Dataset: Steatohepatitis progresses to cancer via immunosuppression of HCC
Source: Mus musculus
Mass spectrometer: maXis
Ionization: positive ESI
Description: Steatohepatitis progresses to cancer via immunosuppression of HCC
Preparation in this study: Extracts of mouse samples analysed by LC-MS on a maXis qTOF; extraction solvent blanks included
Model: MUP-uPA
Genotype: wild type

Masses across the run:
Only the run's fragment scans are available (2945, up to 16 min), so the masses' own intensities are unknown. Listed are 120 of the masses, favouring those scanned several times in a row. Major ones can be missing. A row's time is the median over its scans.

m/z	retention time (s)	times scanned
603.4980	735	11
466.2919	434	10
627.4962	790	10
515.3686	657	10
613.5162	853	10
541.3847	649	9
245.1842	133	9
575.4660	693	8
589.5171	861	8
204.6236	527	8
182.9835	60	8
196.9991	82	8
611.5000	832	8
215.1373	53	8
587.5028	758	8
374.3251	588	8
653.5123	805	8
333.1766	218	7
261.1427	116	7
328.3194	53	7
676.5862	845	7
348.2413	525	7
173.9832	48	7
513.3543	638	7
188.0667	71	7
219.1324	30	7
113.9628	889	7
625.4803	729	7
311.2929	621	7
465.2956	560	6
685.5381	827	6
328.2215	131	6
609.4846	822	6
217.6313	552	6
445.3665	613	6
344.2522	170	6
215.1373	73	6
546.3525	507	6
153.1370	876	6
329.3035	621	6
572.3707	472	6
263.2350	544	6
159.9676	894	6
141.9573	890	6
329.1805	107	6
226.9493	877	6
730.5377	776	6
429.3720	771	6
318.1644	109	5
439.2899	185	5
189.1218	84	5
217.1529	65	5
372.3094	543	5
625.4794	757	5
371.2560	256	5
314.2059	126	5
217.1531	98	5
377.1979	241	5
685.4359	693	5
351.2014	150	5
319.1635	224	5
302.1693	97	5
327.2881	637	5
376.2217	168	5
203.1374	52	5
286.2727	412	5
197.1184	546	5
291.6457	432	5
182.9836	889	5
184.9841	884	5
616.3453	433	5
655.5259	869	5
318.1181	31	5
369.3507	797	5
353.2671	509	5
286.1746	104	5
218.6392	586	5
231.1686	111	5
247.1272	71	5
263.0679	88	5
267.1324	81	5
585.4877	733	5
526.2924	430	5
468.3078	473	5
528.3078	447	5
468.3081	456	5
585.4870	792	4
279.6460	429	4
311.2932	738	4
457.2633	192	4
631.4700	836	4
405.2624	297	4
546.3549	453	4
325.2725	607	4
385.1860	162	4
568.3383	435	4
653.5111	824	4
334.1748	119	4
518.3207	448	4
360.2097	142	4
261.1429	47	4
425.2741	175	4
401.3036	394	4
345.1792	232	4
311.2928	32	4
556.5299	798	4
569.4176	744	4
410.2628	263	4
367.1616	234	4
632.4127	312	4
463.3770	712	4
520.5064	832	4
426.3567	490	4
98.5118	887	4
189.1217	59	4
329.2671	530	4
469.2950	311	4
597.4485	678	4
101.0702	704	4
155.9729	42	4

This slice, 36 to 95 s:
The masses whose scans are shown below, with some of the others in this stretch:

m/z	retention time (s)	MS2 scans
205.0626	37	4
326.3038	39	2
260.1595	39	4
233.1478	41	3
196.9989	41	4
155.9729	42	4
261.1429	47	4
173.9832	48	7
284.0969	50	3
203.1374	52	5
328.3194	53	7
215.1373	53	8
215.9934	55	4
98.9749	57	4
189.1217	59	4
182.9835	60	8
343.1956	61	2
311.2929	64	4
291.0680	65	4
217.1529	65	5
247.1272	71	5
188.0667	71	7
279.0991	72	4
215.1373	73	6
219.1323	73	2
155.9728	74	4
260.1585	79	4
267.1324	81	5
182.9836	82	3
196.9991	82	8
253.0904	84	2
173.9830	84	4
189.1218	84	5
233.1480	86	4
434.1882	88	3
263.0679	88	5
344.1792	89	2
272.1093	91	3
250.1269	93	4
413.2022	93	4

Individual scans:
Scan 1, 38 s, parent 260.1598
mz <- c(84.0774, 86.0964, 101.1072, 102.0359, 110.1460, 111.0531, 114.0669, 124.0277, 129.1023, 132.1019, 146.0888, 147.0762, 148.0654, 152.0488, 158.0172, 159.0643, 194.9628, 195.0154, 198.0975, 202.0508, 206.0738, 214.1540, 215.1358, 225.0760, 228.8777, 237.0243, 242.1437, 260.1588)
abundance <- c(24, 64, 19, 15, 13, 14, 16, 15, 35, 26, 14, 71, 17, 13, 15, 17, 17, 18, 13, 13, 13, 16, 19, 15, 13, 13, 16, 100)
Best ion formula, uncertain: C11H22N3O4+.

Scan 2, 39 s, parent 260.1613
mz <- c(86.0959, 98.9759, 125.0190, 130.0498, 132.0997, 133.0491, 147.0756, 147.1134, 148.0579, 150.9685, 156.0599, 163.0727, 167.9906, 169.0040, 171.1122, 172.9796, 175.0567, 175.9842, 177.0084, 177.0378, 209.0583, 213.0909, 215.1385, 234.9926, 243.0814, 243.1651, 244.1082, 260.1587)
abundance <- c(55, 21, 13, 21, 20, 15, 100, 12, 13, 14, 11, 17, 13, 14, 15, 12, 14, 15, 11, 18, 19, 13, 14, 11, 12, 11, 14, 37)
Ion C11H22N3O4+, likely [M+H]+ of C11H21N3O4; structure open. Estimated probability 0.90. Likely class: Carboxylic acids and derivatives. This scan alone may not settle the call.
Peak assignments:
- 86.0959 C5H12N+
- 130.0498 C5H8NO3+
- 132.0997 C6H14NO2+
- 133.0491 C5H9O4+
- 147.0756 C5H11N2O3+
- 147.1134 C6H15N2O2+
- 148.0579 C5H10NO4+
- 171.1122 C8H15N2O2+ loss of C3H7NO2
- 215.1385 C10H19N2O3+ loss of CH3NO
- 260.1587 C11H22N3O4+ (precursor)
Candidates for C11H21N3O4 [M+H]+, with the chance of each:
- 0.06 Gln-Ile, CCC(C)C(NC(=O)C(N)CCC(N)=O)C(=O)O
- 0.05 Gln-Leu, CC(C)CC(NC(=O)C(N)CCC(N)=O)C(=O)O
- 0.89 not listed

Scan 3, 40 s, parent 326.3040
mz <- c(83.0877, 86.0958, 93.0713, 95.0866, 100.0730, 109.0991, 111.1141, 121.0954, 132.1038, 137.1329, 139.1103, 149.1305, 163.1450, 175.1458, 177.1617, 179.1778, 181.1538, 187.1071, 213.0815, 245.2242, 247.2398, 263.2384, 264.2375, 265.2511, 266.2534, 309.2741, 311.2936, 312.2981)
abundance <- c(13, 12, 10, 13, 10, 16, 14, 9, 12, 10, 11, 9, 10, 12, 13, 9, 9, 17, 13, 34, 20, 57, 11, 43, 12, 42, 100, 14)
The ion is C20H40NO2+. Estimated probability 0.95.
Peak assignments:
- 95.0866 C7H11+
- 109.0991 C8H13+
- 137.1329 C10H17+
- 139.1103 C9H15O+
- 149.1305 C11H17+
- 175.1458 C13H19+
- 177.1617 C13H21+
- 179.1778 C13H23+
- 245.2242 C18H29+
- 247.2398 C18H31+
- 263.2384 C18H31O+
- 265.2511 C18H33O+ loss of C2H7NO
- 309.2741 C20H37O2+ loss of NH3

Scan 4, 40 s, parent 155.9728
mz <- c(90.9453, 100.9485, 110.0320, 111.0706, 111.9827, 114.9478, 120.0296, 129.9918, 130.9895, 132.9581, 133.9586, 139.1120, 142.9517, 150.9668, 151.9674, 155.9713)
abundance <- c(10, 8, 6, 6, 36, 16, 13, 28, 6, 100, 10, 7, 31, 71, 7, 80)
Reads as inorganic or metal-containing ion. Estimated probability 0.80.

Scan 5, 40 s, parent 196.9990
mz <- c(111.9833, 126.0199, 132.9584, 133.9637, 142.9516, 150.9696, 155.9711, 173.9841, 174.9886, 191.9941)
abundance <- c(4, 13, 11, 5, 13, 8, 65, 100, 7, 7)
Reads as inorganic or metal-containing ion. Estimated probability 0.80.

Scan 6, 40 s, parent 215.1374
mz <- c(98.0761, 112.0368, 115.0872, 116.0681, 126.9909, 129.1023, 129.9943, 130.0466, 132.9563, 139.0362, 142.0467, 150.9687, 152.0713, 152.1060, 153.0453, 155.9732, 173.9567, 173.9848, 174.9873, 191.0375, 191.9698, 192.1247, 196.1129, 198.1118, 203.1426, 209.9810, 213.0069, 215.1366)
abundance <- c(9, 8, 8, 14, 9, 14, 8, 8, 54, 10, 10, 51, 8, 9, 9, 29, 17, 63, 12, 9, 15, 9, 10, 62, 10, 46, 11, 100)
Best ion formula, uncertain: C10H19N2O3+. This scan alone may not settle the call. Some main peaks are unassigned, so the spectrum may be mixed.

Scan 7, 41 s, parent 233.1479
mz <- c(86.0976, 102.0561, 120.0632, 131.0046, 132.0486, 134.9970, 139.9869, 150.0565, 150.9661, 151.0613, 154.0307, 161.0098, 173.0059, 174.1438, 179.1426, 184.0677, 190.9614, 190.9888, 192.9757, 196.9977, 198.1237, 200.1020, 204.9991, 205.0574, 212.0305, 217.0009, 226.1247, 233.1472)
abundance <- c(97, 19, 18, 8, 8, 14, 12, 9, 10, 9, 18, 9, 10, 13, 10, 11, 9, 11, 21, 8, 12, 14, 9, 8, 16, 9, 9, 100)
Best ion formula, uncertain: C10H21N2O4+.

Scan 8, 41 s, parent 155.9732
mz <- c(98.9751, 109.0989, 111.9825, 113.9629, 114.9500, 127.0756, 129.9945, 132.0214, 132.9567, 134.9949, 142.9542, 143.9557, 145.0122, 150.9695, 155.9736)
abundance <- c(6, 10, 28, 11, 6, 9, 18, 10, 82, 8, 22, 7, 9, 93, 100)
Reads as inorganic or metal-containing ion. Estimated probability 0.80.

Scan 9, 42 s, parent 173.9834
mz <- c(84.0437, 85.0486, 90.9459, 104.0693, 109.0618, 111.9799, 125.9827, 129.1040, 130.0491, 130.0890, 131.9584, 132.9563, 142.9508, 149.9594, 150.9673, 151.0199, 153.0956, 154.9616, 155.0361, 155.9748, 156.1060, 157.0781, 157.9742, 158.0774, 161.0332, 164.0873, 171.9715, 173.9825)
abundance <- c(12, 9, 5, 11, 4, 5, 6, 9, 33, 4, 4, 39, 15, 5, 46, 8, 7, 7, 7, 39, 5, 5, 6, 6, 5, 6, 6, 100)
Best ion formula, uncertain: C5H4NO4S+. This scan alone may not settle the call.

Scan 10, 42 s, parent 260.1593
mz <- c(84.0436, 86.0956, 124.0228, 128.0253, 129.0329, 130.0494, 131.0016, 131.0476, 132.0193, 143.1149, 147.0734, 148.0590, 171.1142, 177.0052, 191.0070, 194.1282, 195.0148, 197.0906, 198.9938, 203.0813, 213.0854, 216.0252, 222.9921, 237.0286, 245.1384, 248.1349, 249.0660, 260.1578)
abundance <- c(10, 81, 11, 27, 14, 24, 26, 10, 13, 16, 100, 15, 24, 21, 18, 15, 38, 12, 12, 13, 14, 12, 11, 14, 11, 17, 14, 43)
Best ion formula, uncertain: C11H22N3O4+. This scan alone may not settle the call.

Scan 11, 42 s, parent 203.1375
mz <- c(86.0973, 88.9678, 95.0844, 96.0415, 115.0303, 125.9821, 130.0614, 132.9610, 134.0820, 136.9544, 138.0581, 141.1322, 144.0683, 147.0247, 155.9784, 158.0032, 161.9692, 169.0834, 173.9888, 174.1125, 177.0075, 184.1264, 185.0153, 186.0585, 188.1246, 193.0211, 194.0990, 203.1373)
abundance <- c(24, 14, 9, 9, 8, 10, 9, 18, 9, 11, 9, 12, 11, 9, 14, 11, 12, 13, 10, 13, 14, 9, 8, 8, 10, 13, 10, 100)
The ion is C9H19N2O3+. This scan alone may not settle the call.

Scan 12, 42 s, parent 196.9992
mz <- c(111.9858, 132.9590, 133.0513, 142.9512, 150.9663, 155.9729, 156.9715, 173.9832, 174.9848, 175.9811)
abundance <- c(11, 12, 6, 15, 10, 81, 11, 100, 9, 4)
Reads as inorganic or metal-containing ion. Estimated probability 0.80.

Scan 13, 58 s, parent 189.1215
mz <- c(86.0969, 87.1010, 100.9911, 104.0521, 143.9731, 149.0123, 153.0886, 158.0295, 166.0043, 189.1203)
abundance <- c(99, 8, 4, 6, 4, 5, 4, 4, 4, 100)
Ion C8H17N2O3+, likely [M+H]+ of C8H16N2O3; structure open. Estimated probability 0.91. Likely class: Carboxylic acids and derivatives.
Peak assignments:
- 86.0969 C5H12N+
- 189.1203 C8H17N2O3+ (precursor)

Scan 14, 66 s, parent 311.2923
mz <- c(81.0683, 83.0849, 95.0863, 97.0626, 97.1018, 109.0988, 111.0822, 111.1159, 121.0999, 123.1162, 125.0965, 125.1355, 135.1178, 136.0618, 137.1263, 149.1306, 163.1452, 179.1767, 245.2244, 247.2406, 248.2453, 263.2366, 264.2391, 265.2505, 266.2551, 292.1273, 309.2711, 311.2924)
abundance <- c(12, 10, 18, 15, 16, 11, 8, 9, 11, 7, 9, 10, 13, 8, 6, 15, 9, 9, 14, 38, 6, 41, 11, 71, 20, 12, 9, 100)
Level 3: C20H38O2 | [M+H]+ | FA 18:1 ethyl ester or isomer. (fatty acid ester).
Peak assignments:
- 81.0683 C6H9+
- 83.0849 C6H11+
- 95.0863 C7H11+
- 97.0626 C6H9O+
- 97.1018 C7H13+
- 109.0988 C8H13+
- 111.1159 C8H15+
- 121.0999 C9H13+
- 123.1162 C9H15+
- 125.0965 C8H13O+
- 135.1178 C10H15+
- 149.1306 C11H17+
- 247.2406 C18H31+
- 265.2505 C18H33O+ loss of C2H6O
- 311.2924 C20H39O2+ (precursor)

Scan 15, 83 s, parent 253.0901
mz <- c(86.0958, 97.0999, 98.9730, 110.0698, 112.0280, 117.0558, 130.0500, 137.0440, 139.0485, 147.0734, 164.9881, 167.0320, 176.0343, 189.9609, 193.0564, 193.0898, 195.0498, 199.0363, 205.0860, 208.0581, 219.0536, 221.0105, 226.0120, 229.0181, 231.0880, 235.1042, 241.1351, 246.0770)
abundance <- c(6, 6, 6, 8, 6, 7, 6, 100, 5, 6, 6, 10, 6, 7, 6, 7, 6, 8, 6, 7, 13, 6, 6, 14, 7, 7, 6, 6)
Ion C10H13N4O4+, likely [M+H]+ of C10H12N4O4; structure open. This scan alone may not settle the call. Estimated probability 0.90.
Peak assignments:
- 97.0999 C7H13+
- 110.0698 C5H8N3+
- 130.0500 C5H8NO3+
- 137.0440 C5H5N4O+
- 167.0320 C8H7O4+ loss of C2H6N4
- 176.0343 C9H6NO3+ loss of CH7N3O
- 195.0498 C7H7N4O3+ loss of C3H6O
Candidates for C10H12N4O4 [M+H]+, with the chance of each:
- 0.13 Deoxyinosine, O=c1[nH]cnc2c1ncn2C1CC(O)C(CO)O1
- 0.87 not listed

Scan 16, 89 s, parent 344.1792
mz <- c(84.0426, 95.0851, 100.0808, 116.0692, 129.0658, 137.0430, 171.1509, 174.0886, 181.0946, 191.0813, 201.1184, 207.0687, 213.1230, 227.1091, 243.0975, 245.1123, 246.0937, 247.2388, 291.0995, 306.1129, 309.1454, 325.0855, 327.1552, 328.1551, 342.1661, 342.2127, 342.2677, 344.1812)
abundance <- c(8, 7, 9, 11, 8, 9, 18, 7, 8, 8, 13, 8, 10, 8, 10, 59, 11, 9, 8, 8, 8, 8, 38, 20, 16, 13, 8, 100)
Best ion formula, uncertain: C15H26N3O6+. The call may need more than this one scan. Estimated probability 0.66.
Peak assignments:
- 84.0426 C4H6NO+
- 95.0851 C7H11+
- 116.0692 C5H10NO2+
- 129.0658 C5H9N2O2+
- 137.0430 C4H9O5+
- 174.0886 C11H12NO+
- 181.0946 C9H13N2O2+
- 213.1230 C10H17N2O3+
- 243.0975 C10H15N2O5+
- 245.1123 C10H17N2O5+ loss of C5H9NO
- 246.0937 C10H16NO6+ loss of C5H10N2
- 309.1454 C15H21N2O5+ loss of H2O + NH3
- 327.1552 C15H23N2O6+ loss of NH3
- 344.1812 C15H26N3O6+ (precursor)

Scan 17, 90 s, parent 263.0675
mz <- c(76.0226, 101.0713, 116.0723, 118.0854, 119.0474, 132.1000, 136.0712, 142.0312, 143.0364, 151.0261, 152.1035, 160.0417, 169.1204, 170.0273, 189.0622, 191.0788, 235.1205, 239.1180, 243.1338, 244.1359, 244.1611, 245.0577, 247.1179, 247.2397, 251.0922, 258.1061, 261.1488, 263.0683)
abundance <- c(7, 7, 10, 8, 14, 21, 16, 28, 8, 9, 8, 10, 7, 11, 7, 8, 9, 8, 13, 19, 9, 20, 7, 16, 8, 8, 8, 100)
Formula candidates: C9H15N2O5S+, score 0.15. Losses from the precursor: H2O to 245.0577. Low-mass fragments fit 118.0854 C5H12NO2+, 101.0713 C4H9N2O+.

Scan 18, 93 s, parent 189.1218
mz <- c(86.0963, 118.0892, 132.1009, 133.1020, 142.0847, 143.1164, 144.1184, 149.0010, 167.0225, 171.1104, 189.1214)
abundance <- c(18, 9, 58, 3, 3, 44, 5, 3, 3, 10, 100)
Ion C8H17N2O3+, likely [M+H]+ of C8H16N2O3; structure open. Estimated probability 0.97. Likely class: Carboxylic acids and derivatives.
Peak assignments:
- 86.0963 C5H12N+
- 132.1009 C6H14NO2+ loss of C2H3NO
- 142.0847 C7H12NO2+ loss of CH5NO
- 143.1164 C7H15N2O+ loss of CH2O2
- 171.1104 C8H15N2O2+ loss of H2O
- 189.1214 C8H17N2O3+ (precursor)
Candidates for C8H16N2O3 [M+H]+, with the chance of each:
- 0.17 Gly-Ile, CCC(C)C(NC(=O)CN)C(=O)O
- 0.83 not listed

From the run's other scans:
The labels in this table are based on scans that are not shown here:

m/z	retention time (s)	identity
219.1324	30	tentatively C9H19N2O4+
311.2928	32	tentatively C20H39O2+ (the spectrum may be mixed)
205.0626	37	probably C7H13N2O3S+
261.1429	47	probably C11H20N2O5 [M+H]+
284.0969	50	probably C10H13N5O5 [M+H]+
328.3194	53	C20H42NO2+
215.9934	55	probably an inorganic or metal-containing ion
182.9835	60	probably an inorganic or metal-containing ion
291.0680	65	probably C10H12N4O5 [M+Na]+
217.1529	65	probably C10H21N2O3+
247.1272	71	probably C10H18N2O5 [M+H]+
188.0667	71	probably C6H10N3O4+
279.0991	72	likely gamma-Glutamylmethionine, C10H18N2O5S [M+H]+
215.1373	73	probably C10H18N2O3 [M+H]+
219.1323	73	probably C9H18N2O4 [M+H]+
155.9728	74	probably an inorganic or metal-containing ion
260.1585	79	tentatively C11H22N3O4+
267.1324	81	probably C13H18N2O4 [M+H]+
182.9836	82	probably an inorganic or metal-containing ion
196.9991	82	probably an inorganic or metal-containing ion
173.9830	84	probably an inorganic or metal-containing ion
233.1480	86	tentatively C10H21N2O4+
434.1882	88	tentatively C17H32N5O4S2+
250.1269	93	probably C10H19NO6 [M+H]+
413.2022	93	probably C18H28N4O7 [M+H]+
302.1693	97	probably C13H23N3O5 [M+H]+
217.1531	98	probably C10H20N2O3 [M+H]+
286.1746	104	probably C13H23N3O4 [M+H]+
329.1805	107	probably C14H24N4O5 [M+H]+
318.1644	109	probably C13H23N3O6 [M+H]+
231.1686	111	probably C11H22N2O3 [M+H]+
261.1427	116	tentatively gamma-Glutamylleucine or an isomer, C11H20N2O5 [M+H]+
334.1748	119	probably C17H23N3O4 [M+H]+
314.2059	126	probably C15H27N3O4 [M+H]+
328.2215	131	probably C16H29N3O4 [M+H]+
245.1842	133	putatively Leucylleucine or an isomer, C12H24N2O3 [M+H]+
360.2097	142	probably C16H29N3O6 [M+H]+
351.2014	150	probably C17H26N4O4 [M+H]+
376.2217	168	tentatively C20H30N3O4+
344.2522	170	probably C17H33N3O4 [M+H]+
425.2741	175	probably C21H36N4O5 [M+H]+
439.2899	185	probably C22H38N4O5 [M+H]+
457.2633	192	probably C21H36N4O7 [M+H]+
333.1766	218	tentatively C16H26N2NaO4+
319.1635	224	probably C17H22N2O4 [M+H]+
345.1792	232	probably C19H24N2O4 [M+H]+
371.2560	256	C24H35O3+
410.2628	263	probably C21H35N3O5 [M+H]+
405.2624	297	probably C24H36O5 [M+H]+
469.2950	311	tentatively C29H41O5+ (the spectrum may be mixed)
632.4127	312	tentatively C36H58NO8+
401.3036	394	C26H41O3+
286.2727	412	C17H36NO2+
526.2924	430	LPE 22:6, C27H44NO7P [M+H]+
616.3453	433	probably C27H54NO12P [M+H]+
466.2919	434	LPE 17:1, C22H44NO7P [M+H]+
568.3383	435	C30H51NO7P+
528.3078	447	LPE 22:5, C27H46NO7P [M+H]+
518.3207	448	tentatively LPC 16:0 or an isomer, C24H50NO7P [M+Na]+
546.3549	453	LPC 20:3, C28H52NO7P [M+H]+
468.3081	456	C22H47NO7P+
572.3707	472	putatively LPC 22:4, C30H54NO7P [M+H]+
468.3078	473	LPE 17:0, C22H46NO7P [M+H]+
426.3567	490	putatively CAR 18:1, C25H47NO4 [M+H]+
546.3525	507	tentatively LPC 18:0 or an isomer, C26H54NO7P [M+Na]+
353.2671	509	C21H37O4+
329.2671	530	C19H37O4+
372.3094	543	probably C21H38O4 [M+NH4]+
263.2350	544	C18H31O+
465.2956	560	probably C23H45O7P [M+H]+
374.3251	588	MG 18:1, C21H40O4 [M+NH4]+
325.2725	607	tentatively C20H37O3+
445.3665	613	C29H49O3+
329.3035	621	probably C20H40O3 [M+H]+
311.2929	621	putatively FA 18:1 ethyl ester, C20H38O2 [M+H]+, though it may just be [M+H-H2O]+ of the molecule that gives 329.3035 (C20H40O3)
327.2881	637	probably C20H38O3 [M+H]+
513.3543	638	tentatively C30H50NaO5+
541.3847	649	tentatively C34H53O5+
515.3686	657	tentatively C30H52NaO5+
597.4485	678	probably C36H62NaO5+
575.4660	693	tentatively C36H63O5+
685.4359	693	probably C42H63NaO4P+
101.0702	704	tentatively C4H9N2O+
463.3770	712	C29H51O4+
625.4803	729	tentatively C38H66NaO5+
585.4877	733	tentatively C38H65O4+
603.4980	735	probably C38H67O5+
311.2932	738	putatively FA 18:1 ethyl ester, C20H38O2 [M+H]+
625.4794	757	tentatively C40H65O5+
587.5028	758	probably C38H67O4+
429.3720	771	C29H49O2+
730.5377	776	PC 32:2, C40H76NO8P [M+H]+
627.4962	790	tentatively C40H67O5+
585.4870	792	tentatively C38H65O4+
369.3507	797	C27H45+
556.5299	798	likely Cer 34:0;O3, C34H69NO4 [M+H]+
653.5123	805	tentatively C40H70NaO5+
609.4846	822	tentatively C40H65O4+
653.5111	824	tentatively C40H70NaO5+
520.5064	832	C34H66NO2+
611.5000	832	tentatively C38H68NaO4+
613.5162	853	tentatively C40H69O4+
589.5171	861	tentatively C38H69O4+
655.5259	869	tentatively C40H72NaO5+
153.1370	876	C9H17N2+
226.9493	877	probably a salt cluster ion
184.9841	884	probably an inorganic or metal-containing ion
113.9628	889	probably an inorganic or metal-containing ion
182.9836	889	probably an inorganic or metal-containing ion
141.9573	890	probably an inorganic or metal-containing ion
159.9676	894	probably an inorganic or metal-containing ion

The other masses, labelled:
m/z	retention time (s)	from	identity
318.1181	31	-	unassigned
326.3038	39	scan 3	C20H40NO2+
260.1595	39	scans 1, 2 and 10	probably C11H21N3O4 [M+H]+
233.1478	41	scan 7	tentatively C10H21N2O4+
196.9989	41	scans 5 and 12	probably an inorganic or metal-containing ion
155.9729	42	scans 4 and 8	probably an inorganic or metal-containing ion
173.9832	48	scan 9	tentatively C5H4NO4S+
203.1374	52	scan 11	probably C9H19N2O3+
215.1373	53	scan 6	tentatively C10H19N2O3+ (the spectrum may be mixed)
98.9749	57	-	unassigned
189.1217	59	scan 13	probably C8H16N2O3 [M+H]+
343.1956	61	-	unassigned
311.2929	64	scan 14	tentatively FA 18:1 ethyl ester or an isomer, C20H38O2 [M+H]+
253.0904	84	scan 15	probably C10H12N4O4 [M+H]+
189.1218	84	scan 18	probably C8H16N2O3 [M+H]+
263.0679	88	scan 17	unassigned
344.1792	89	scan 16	tentatively C15H26N3O6+
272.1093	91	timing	probably [M+Na]+ of the molecule that gives 250.1269 (C10H19NO6)
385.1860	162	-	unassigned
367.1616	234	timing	probably [M+Na]+ of the molecule that gives 345.1792 (C19H24N2O4)
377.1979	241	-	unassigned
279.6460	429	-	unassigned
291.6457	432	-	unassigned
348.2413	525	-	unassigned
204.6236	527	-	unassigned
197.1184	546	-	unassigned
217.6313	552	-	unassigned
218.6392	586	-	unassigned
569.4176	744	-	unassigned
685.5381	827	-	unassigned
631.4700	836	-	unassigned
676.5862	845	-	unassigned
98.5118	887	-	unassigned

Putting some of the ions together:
- At 93 s, 2 masses probably come from one molecule, C10H19NO6: 250.1269 [M+H]+ and 272.1093 [M+Na]+.
- At 232 s, 2 masses probably come from one molecule, C19H24N2O4: 345.1792 [M+H]+ and 367.1616 [M+Na]+.